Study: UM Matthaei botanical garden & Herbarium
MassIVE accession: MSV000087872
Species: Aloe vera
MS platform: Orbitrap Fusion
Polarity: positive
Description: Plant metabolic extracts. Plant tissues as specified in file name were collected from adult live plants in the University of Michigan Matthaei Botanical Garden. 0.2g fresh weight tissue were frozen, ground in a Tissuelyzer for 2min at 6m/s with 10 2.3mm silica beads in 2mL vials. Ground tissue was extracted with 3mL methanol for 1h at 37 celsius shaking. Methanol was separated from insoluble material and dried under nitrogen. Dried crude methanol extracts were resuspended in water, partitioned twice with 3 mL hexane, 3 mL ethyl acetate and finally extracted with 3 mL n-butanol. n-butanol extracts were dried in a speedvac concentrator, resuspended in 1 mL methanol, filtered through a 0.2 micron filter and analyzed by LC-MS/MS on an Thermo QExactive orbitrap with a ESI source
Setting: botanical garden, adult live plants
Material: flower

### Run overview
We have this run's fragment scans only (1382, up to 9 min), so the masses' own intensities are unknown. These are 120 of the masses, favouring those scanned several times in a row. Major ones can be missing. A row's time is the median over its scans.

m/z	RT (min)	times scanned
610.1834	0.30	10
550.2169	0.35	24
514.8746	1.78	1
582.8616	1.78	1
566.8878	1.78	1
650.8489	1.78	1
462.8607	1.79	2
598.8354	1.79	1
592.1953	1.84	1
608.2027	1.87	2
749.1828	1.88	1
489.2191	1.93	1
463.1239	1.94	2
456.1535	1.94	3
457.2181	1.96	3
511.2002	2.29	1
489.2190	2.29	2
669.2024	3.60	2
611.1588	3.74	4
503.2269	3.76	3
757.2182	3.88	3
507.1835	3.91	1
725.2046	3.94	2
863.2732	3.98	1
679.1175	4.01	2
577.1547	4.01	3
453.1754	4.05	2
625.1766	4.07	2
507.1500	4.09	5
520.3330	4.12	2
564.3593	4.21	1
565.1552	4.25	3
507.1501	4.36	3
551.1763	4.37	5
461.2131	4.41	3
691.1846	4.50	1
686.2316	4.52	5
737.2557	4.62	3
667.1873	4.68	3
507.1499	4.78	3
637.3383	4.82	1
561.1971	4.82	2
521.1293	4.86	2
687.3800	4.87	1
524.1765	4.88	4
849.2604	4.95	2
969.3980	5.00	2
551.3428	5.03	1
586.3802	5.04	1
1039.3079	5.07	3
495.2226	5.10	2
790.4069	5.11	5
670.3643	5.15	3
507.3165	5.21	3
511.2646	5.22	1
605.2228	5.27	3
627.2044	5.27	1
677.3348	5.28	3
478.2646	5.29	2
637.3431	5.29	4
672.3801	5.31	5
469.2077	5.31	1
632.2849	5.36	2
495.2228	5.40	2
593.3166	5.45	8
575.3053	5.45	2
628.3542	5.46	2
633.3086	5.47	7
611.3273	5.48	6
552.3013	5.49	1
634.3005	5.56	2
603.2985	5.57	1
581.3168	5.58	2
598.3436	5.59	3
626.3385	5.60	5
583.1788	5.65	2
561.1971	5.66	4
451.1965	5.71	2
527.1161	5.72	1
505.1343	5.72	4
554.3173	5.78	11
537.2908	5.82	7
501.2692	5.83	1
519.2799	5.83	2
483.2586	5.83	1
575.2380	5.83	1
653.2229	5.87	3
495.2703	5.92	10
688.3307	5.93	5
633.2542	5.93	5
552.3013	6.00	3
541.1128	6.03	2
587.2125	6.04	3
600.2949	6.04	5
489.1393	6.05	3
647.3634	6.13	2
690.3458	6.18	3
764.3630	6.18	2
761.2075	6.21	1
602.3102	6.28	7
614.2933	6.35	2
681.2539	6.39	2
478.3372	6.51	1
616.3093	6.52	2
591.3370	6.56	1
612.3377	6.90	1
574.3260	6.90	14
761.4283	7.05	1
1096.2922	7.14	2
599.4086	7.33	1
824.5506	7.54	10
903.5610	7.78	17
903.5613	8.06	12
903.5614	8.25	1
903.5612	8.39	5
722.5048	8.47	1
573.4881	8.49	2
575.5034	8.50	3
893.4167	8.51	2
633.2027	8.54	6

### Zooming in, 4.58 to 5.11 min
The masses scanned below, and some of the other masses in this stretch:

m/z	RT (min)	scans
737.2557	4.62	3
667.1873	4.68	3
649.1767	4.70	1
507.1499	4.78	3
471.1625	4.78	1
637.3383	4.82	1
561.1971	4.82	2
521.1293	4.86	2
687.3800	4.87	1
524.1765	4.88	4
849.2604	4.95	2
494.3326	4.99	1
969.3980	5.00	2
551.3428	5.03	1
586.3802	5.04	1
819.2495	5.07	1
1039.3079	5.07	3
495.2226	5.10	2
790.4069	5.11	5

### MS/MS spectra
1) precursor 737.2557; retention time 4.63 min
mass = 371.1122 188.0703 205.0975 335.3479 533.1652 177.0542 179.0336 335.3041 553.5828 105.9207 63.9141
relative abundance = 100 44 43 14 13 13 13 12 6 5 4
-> Candidate ion formulas, none certain: C37H41N2O14+ 0.13. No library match.

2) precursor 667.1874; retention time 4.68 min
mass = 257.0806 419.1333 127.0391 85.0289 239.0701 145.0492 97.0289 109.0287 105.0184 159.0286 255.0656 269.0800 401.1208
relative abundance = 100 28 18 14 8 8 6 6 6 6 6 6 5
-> C30H35O17+; most likely C30H34O17 as [M+H]+. No structure assigned. (p = 0.94).
Peak assignments: 85.0289 C4H5O2+; 97.0289 C5H5O2+; 105.0184 C3H5O4+; 109.0287 C6H5O2+; 127.0391 C6H7O3+; 145.0492 C6H9O4+; 159.0286 C6H7O5+; 239.0701 C15H11O3+; 255.0656 C15H11O4+; 257.0806 C15H13O4+; 269.0800 C16H13O4+; 419.1333 C21H23O9+

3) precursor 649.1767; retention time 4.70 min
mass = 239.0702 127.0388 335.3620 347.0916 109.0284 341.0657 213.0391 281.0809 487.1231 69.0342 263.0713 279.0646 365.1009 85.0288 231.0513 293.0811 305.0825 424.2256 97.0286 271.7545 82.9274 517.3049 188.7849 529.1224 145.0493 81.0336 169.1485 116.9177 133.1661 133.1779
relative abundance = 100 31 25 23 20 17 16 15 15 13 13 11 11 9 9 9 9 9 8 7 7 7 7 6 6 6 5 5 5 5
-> C30H33O16+; most likely C30H32O16 as [M+H]+. No structure assigned. (p = 0.92).
Peak assignments: 69.0342 C4H5O+; 81.0336 C5H5O+; 85.0288 C4H5O2+; 97.0286 C5H5O2+; 109.0284 C6H5O2+; 127.0388 C6H7O3+; 145.0493 C6H9O4+; 213.0391 C9H9O6+; 231.0513 C9H11O7+; 239.0702 C15H11O3+; 263.0713 C17H11O3+; 279.0646 C17H11O4+; 281.0809 C17H13O4+; 293.0811 C18H13O4+; 305.0825 C19H13O4+; 341.0657 C18H13O7+; 347.0916 C21H15O5+; 365.1009 C21H17O6+; 487.1231 C24H23O11+ (C6H10O5 lost)

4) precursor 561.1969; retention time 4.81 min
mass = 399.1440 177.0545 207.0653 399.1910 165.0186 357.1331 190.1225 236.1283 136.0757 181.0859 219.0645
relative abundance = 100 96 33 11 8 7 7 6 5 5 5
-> C28H33O12+; most likely C28H32O12 as [M+H]+. No structure assigned. (p = 0.93).
Peak assignments: 165.0186 C8H5O4+; 177.0545 C10H9O3+; 181.0859 C10H13O3+; 207.0653 C11H11O4+; 219.0645 C12H11O4+; 357.1331 C20H21O6+; 399.1440 C22H23O7+ (C6H10O5 lost)

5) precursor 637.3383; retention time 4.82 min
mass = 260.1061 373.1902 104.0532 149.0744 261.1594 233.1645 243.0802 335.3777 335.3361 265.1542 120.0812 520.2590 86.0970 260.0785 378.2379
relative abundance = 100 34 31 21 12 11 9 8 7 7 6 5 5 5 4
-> C30H49N6O7S+; most likely C30H48N6O7S as [M+H]+. No structure assigned. (p = 0.98).
Peak assignments: 86.0970 C5H12N+; 104.0532 C4H10NS+; 120.0812 C8H10N+; 149.0744 C5H13N2OS+; 233.1645 C14H21N2O+; 260.0785 C11H10N5O3+; 261.1594 C15H21N2O2+; 265.1542 C14H21N2O3+; 373.1902 C16H29N4O4S+; 520.2590 C25H38N5O5S+ (C5H11NO2 lost)
Chance of each structure for C30H48N6O7S [M+H]+: CSCCC(N)C(=O)NC(CCC(N)=O)C(=O)NC(CC(C)C)C(=O)NC(Cc1ccccc1)C(=O)NC(C(=O)O)C(C)C (in silico): 9%; CCC(C)C(NC(=O)C(CCC(N)=O)NC(=O)C(N)CCSC)C(=O)NC(Cc1ccccc1)C(=O)NC(C(=O)O)C(C)C (in silico): 8%; not listed: 83%

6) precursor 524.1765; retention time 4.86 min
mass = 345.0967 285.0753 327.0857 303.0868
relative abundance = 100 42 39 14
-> C24H30NO12+; most likely C24H26O12 as [M+NH4]+. No structure assigned. (p = 0.99). Class: Organooxygen compounds.
Peak assignments: 285.0753 C16H13O5+; 303.0868 C16H15O6+; 327.0857 C18H15O6+ (C6H15NO6 lost); 345.0967 C18H17O7+ (C6H13NO5 lost)

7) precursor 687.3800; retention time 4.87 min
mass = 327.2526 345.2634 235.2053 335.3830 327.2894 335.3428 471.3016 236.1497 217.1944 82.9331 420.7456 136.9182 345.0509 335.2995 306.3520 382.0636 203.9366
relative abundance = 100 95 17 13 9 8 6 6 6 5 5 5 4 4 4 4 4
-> Candidate ion formulas, none certain: C44H51N2O5+ 0.11. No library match.

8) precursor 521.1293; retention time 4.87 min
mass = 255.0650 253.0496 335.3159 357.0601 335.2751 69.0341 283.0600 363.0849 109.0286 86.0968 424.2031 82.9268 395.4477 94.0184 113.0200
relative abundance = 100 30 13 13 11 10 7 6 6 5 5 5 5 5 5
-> Ion formula C24H25O13+; adduct and structure open. (p = 0.96).
Peak assignments: 69.0341 C4H5O+; 109.0286 C6H5O2+; 253.0496 C15H9O4+; 255.0650 C15H11O4+; 283.0600 C16H11O5+; 357.0601 C18H13O8+ (C6H12O5 lost); 363.0849 C21H15O6+

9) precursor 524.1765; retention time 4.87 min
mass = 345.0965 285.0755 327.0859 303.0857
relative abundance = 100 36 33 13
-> C24H30NO12+; most likely C24H26O12 as [M+NH4]+. No structure assigned. (p = 0.99).
Peak assignments: 285.0755 C16H13O5+; 303.0857 C16H15O6+; 327.0859 C18H15O6+ (C6H15NO6 lost); 345.0965 C18H17O7+ (C6H13NO5 lost)

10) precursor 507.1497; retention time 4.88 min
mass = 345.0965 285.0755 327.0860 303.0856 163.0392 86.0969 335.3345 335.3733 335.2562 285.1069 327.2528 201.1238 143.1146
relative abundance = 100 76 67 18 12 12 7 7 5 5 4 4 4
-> Losses from the precursor: C6H10O5 to 345.0965, C6H12O6 to 327.0860. By mass alone: 86.0969 C5H12N+. Candidate ion formulas, none certain: C16H31N2O14S+ 0.45. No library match.

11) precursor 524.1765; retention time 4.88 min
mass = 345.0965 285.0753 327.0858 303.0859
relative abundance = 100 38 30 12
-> C24H30NO12+; most likely C24H26O12 as [M+NH4]+. No structure assigned. (p = 0.99). Class: Organooxygen compounds.
Peak assignments: 285.0753 C16H13O5+; 303.0859 C16H15O6+; 327.0858 C18H15O6+ (C6H15NO6 lost); 345.0965 C18H17O7+ (C6H13NO5 lost)

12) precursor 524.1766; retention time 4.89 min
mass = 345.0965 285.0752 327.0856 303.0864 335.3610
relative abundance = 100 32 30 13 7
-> C24H30NO12+; most likely C24H26O12 as [M+NH4]+. No structure assigned. (p = 0.99).
Peak assignments: 285.0752 C16H13O5+; 303.0864 C16H15O6+; 327.0856 C18H15O6+ (C6H15NO6 lost); 345.0965 C18H17O7+ (C6H13NO5 lost)

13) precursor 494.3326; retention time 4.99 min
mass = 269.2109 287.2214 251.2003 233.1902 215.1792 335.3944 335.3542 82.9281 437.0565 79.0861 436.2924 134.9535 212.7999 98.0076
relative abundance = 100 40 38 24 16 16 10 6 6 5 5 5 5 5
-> A weak lead: HexCer 18:0;O3, C24H47NO9, [M+H]+. A better scan would help confirm this. (p = 0.67).
Peak assignments: 215.1792 C16H23+; 233.1902 C16H25O+; 251.2003 C16H27O2+; 269.2109 C16H29O3+; 287.2214 C16H31O4+; 436.2924 C21H42NO8+ (C3H6O lost)

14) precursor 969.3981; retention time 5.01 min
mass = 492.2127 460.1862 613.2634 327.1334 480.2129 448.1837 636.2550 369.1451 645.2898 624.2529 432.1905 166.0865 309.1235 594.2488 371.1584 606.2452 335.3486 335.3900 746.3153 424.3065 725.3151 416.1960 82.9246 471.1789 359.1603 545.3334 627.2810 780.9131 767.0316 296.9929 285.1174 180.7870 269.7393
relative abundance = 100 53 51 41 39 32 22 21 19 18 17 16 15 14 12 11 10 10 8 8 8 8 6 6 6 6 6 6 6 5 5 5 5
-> C47H61N4O18+; most likely C47H60N4O18 as [M+H]+. No structure assigned. (p = 0.85). Class: Tetrapyrroles and derivatives.
Peak assignments: 166.0865 C9H12NO2+; 285.1174 C10H21O9+; 309.1235 C18H17N2O3+; 327.1334 C18H19N2O4+; 359.1603 C19H23N2O5+; 369.1451 C20H21N2O5+; 416.1960 C25H26N3O3+; 424.3065 C24H42NO5+; 432.1905 C25H26N3O4+; 460.1862 C26H26N3O5+; 480.2129 C26H30N3O6+; 492.2127 C27H30N3O6+; 606.2452 C32H36N3O9+; 636.2550 C33H38N3O10+
Chance of each structure for C47H60N4O18 [M+H]+: C=CC1=C(C)C(Cc2[nH]c(C3c4[nH]c(Cc5[nH]c(C=O)c(C)c5CCOC5OC(COC6OC(CO)C(O)C(O)C6O)C(O)C(O)C5O)c(C)c4C(=O)C3C(=O)OC)c(CCC(=O)O)c2C)NC1=O (in silico): 4%; C=CC1=C(C)C(Cc2[nH]c(C3c4[nH]c(Cc5[nH]c(C=O)c(C)c5CCOC5OC(CO)C(O)C(O)C5OC5OC(CO)C(O)C(O)C5O)c(C)c4C(=O)C3C(=O)OC)c(CCC(=O)O)c2C)NC1=O (in silico): 3%; C=CC1=C(C)C(Cc2[nH]c(C3c4[nH]c(Cc5[nH]c(C=O)c(C)c5CCOC5OC(CO)C(O)C(O)C5O)c(C)c4C(=O)C3C(=O)OC)c(CCC(=O)OC3OC(CO)C(O)C(O)C3O)c2C)NC1=O (in silico): 3%; not listed: 90%

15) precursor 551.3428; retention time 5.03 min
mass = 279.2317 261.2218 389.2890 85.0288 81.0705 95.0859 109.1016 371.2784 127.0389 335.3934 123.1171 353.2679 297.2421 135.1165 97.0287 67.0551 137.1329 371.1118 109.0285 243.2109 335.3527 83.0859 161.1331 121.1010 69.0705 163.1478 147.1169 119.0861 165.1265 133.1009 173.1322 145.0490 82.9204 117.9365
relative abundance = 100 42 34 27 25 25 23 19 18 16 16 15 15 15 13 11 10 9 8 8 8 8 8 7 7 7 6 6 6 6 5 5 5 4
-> Losses from the precursor: C6H10O5 to 389.2890, C6H12O6 to 371.2784. Candidate ion formulas, none certain: C27H51O11+ 0.71. If right, neutral C27H50O11, [M+H]+. Assuming C27H51O11+: peaks explained: 389.2890 C21H41O6+, 371.2784 C21H39O5+, 353.2679 C21H37O4+, 297.2421 C18H33O3+, 279.2317 C18H31O2+, 261.2218 C18H29O+, 243.2109 C18H27+, 173.1322 C13H17+, 163.1478 C12H19+, 161.1331 C12H17+, 147.1169 C11H15+, 145.0490 C6H9O4+, 137.1329 C10H17+, 135.1165 C10H15+, 133.1009 C10H13+, 127.0389 C6H7O3+, 123.1171 C9H15+, 121.1010 C9H13+, 119.0861 C9H11+, 109.1016 C8H13+, 109.0285 C6H5O2+, 97.0287 C5H5O2+, 95.0859 C7H11+, 85.0288 C4H5O2+, 83.0859 C6H11+, 81.0705 C6H9+, 69.0705 C5H9+, 67.0551 C5H7+. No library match.

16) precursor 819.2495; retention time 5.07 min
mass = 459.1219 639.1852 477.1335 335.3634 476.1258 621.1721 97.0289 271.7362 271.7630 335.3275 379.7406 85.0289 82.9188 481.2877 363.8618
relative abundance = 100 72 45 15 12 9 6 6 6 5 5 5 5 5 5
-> C42H43O17+; most likely C42H42O17 as [M+H]+. No structure assigned. (p = 0.70). Class: Anthracenes.
Peak assignments: 85.0289 C4H5O2+; 97.0289 C5H5O2+; 459.1219 C30H19O5+; 476.1258 C30H20O6+•; 477.1335 C30H21O6+; 639.1852 C36H31O11+ (C6H12O6 lost)

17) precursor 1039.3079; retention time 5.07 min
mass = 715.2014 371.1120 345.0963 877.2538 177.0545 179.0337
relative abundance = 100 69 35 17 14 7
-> C48H56NaO24+; most likely C24H28O12 as [2M+Na]+. No structure assigned. This ion alone may not settle the call. (p = 0.77).
Peak assignments: 177.0545 C10H9O3+; 179.0337 C9H7O4+; 715.2014 C36H36NaO14+; 877.2538 C42H46NaO19+ (C6H10O5 lost)

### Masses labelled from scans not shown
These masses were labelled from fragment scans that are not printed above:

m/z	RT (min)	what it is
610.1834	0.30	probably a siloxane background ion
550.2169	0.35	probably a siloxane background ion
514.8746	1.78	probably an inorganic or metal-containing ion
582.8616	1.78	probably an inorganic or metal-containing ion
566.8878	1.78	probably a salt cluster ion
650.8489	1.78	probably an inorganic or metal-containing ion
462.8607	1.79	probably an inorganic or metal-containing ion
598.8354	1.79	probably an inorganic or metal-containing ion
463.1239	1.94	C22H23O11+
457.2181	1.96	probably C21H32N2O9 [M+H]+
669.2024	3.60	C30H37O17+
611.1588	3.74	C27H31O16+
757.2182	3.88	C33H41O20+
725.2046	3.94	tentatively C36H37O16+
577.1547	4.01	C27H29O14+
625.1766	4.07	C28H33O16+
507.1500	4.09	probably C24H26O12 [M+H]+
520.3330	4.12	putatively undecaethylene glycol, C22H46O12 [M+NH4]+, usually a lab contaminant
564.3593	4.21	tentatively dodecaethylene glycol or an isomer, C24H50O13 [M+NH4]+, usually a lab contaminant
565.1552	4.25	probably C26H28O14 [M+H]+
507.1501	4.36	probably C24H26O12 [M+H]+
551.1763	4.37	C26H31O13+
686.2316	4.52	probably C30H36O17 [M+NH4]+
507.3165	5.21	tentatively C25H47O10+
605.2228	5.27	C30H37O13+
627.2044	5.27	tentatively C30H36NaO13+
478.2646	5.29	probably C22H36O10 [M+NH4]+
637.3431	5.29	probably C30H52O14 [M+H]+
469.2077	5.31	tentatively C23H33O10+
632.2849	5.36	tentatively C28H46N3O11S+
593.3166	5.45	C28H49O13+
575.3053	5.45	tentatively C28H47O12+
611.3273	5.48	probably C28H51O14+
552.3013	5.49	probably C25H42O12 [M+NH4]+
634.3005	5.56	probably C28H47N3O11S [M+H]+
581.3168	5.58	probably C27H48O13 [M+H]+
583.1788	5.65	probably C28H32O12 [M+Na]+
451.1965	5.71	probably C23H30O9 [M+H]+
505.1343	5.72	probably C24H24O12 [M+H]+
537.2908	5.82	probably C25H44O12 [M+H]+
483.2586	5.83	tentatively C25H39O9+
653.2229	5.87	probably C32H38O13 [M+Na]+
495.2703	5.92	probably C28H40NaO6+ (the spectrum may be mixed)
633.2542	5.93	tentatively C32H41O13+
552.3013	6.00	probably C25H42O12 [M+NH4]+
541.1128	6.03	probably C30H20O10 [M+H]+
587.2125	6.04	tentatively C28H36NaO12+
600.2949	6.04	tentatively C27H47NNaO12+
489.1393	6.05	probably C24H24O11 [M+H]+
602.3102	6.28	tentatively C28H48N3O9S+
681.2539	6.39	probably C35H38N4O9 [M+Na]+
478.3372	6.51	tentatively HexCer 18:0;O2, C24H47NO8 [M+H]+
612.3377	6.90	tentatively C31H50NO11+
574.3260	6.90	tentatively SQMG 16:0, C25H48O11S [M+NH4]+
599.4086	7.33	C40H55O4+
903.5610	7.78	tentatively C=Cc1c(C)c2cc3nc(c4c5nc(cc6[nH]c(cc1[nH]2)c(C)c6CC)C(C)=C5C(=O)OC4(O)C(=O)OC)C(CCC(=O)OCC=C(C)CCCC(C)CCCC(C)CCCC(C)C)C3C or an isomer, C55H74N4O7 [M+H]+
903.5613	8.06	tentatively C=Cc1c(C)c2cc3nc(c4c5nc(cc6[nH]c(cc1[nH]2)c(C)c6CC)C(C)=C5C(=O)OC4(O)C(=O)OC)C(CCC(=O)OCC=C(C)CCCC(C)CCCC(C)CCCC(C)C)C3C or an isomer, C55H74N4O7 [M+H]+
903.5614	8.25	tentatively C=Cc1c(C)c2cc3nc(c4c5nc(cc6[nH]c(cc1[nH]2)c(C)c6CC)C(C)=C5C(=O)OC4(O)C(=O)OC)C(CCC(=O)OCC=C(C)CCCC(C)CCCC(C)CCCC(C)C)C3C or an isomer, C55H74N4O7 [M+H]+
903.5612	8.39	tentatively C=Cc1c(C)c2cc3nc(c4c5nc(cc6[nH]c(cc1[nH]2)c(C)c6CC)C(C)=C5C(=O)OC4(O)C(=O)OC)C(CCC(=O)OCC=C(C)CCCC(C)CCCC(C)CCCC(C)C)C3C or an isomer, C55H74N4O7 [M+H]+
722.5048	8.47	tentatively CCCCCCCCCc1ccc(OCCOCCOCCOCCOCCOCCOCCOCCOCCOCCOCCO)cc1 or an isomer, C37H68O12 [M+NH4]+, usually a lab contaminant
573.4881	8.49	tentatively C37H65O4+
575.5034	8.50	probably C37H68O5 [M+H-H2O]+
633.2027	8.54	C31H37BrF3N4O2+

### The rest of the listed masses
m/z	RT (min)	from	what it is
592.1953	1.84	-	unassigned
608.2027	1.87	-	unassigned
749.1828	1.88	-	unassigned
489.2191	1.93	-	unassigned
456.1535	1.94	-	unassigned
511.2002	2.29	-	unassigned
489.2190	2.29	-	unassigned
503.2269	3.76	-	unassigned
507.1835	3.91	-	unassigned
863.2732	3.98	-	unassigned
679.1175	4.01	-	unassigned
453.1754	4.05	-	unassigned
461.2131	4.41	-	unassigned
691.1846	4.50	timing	probably [M+Na]+ of the molecule that gives 686.2316 (C30H36O17)
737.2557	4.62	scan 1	unassigned
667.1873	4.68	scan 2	probably C30H34O17 [M+H]+
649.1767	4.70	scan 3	probably C30H32O16 [M+H]+
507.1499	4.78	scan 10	unassigned
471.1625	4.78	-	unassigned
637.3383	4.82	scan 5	probably C30H48N6O7S [M+H]+
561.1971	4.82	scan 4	probably C28H32O12 [M+H]+
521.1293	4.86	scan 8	C24H25O13+
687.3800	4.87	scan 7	unassigned
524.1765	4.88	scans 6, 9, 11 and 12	probably C24H26O12 [M+NH4]+
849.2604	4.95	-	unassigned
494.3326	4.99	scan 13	tentatively HexCer 18:0;O3, C24H47NO9 [M+H]+
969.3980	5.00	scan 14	probably C47H60N4O18 [M+H]+
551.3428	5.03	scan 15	unassigned
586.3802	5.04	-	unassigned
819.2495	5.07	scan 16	probably C42H42O17 [M+H]+
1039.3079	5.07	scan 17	probably C24H28O12 [2M+Na]+
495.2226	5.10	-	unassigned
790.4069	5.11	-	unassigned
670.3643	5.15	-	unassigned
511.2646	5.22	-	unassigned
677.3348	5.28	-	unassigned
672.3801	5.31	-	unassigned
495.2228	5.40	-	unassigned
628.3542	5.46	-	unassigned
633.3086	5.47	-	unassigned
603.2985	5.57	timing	probably [M+Na]+ of the molecule that gives 581.3168 (C27H48O13)
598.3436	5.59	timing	probably [M+NH4]+ of the molecule that gives 581.3168 (C27H48O13)
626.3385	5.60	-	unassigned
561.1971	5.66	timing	probably [M+H]+ of the molecule that gives 583.1788 (C28H32O12)
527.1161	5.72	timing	probably [M+Na]+ of the molecule that gives 505.1343 (C24H24O12)
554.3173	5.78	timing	probably [M+NH4]+ of the molecule that gives 537.2908 (C25H44O12)
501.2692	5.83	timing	probably [M+H-2H2O]+ of the molecule that gives 537.2908 (C25H44O12)
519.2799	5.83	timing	probably [M+H-H2O]+ of the molecule that gives 537.2908 (C25H44O12)
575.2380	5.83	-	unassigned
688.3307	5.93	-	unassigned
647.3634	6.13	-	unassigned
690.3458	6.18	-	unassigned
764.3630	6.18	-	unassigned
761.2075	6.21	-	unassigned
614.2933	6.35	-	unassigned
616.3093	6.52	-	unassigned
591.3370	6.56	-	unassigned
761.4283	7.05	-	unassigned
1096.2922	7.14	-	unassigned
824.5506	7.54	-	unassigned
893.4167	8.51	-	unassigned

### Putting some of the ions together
- At 4.52 min, 2 masses probably come from one molecule, C30H36O17: 686.2316 [M+NH4]+ and 691.1846 [M+Na]+.
- At 5.58 min, 3 masses probably come from one molecule, C27H48O13: 581.3168 [M+H]+, 603.2985 [M+Na]+ and 598.3436 [M+NH4]+.
- At 5.65 min, 2 masses probably come from one molecule, C28H32O12: 583.1788 [M+Na]+ and 561.1971 [M+H]+.
- At 5.72 min, 2 masses probably come from one molecule, C24H24O12: 505.1343 [M+H]+ and 527.1161 [M+Na]+.
- At 5.82 min, 4 masses probably come from one molecule, C25H44O12: 537.2908 [M+H]+, 554.3173 [M+NH4]+, 519.2799 [M+H-H2O]+ and 501.2692 [M+H-2H2O]+.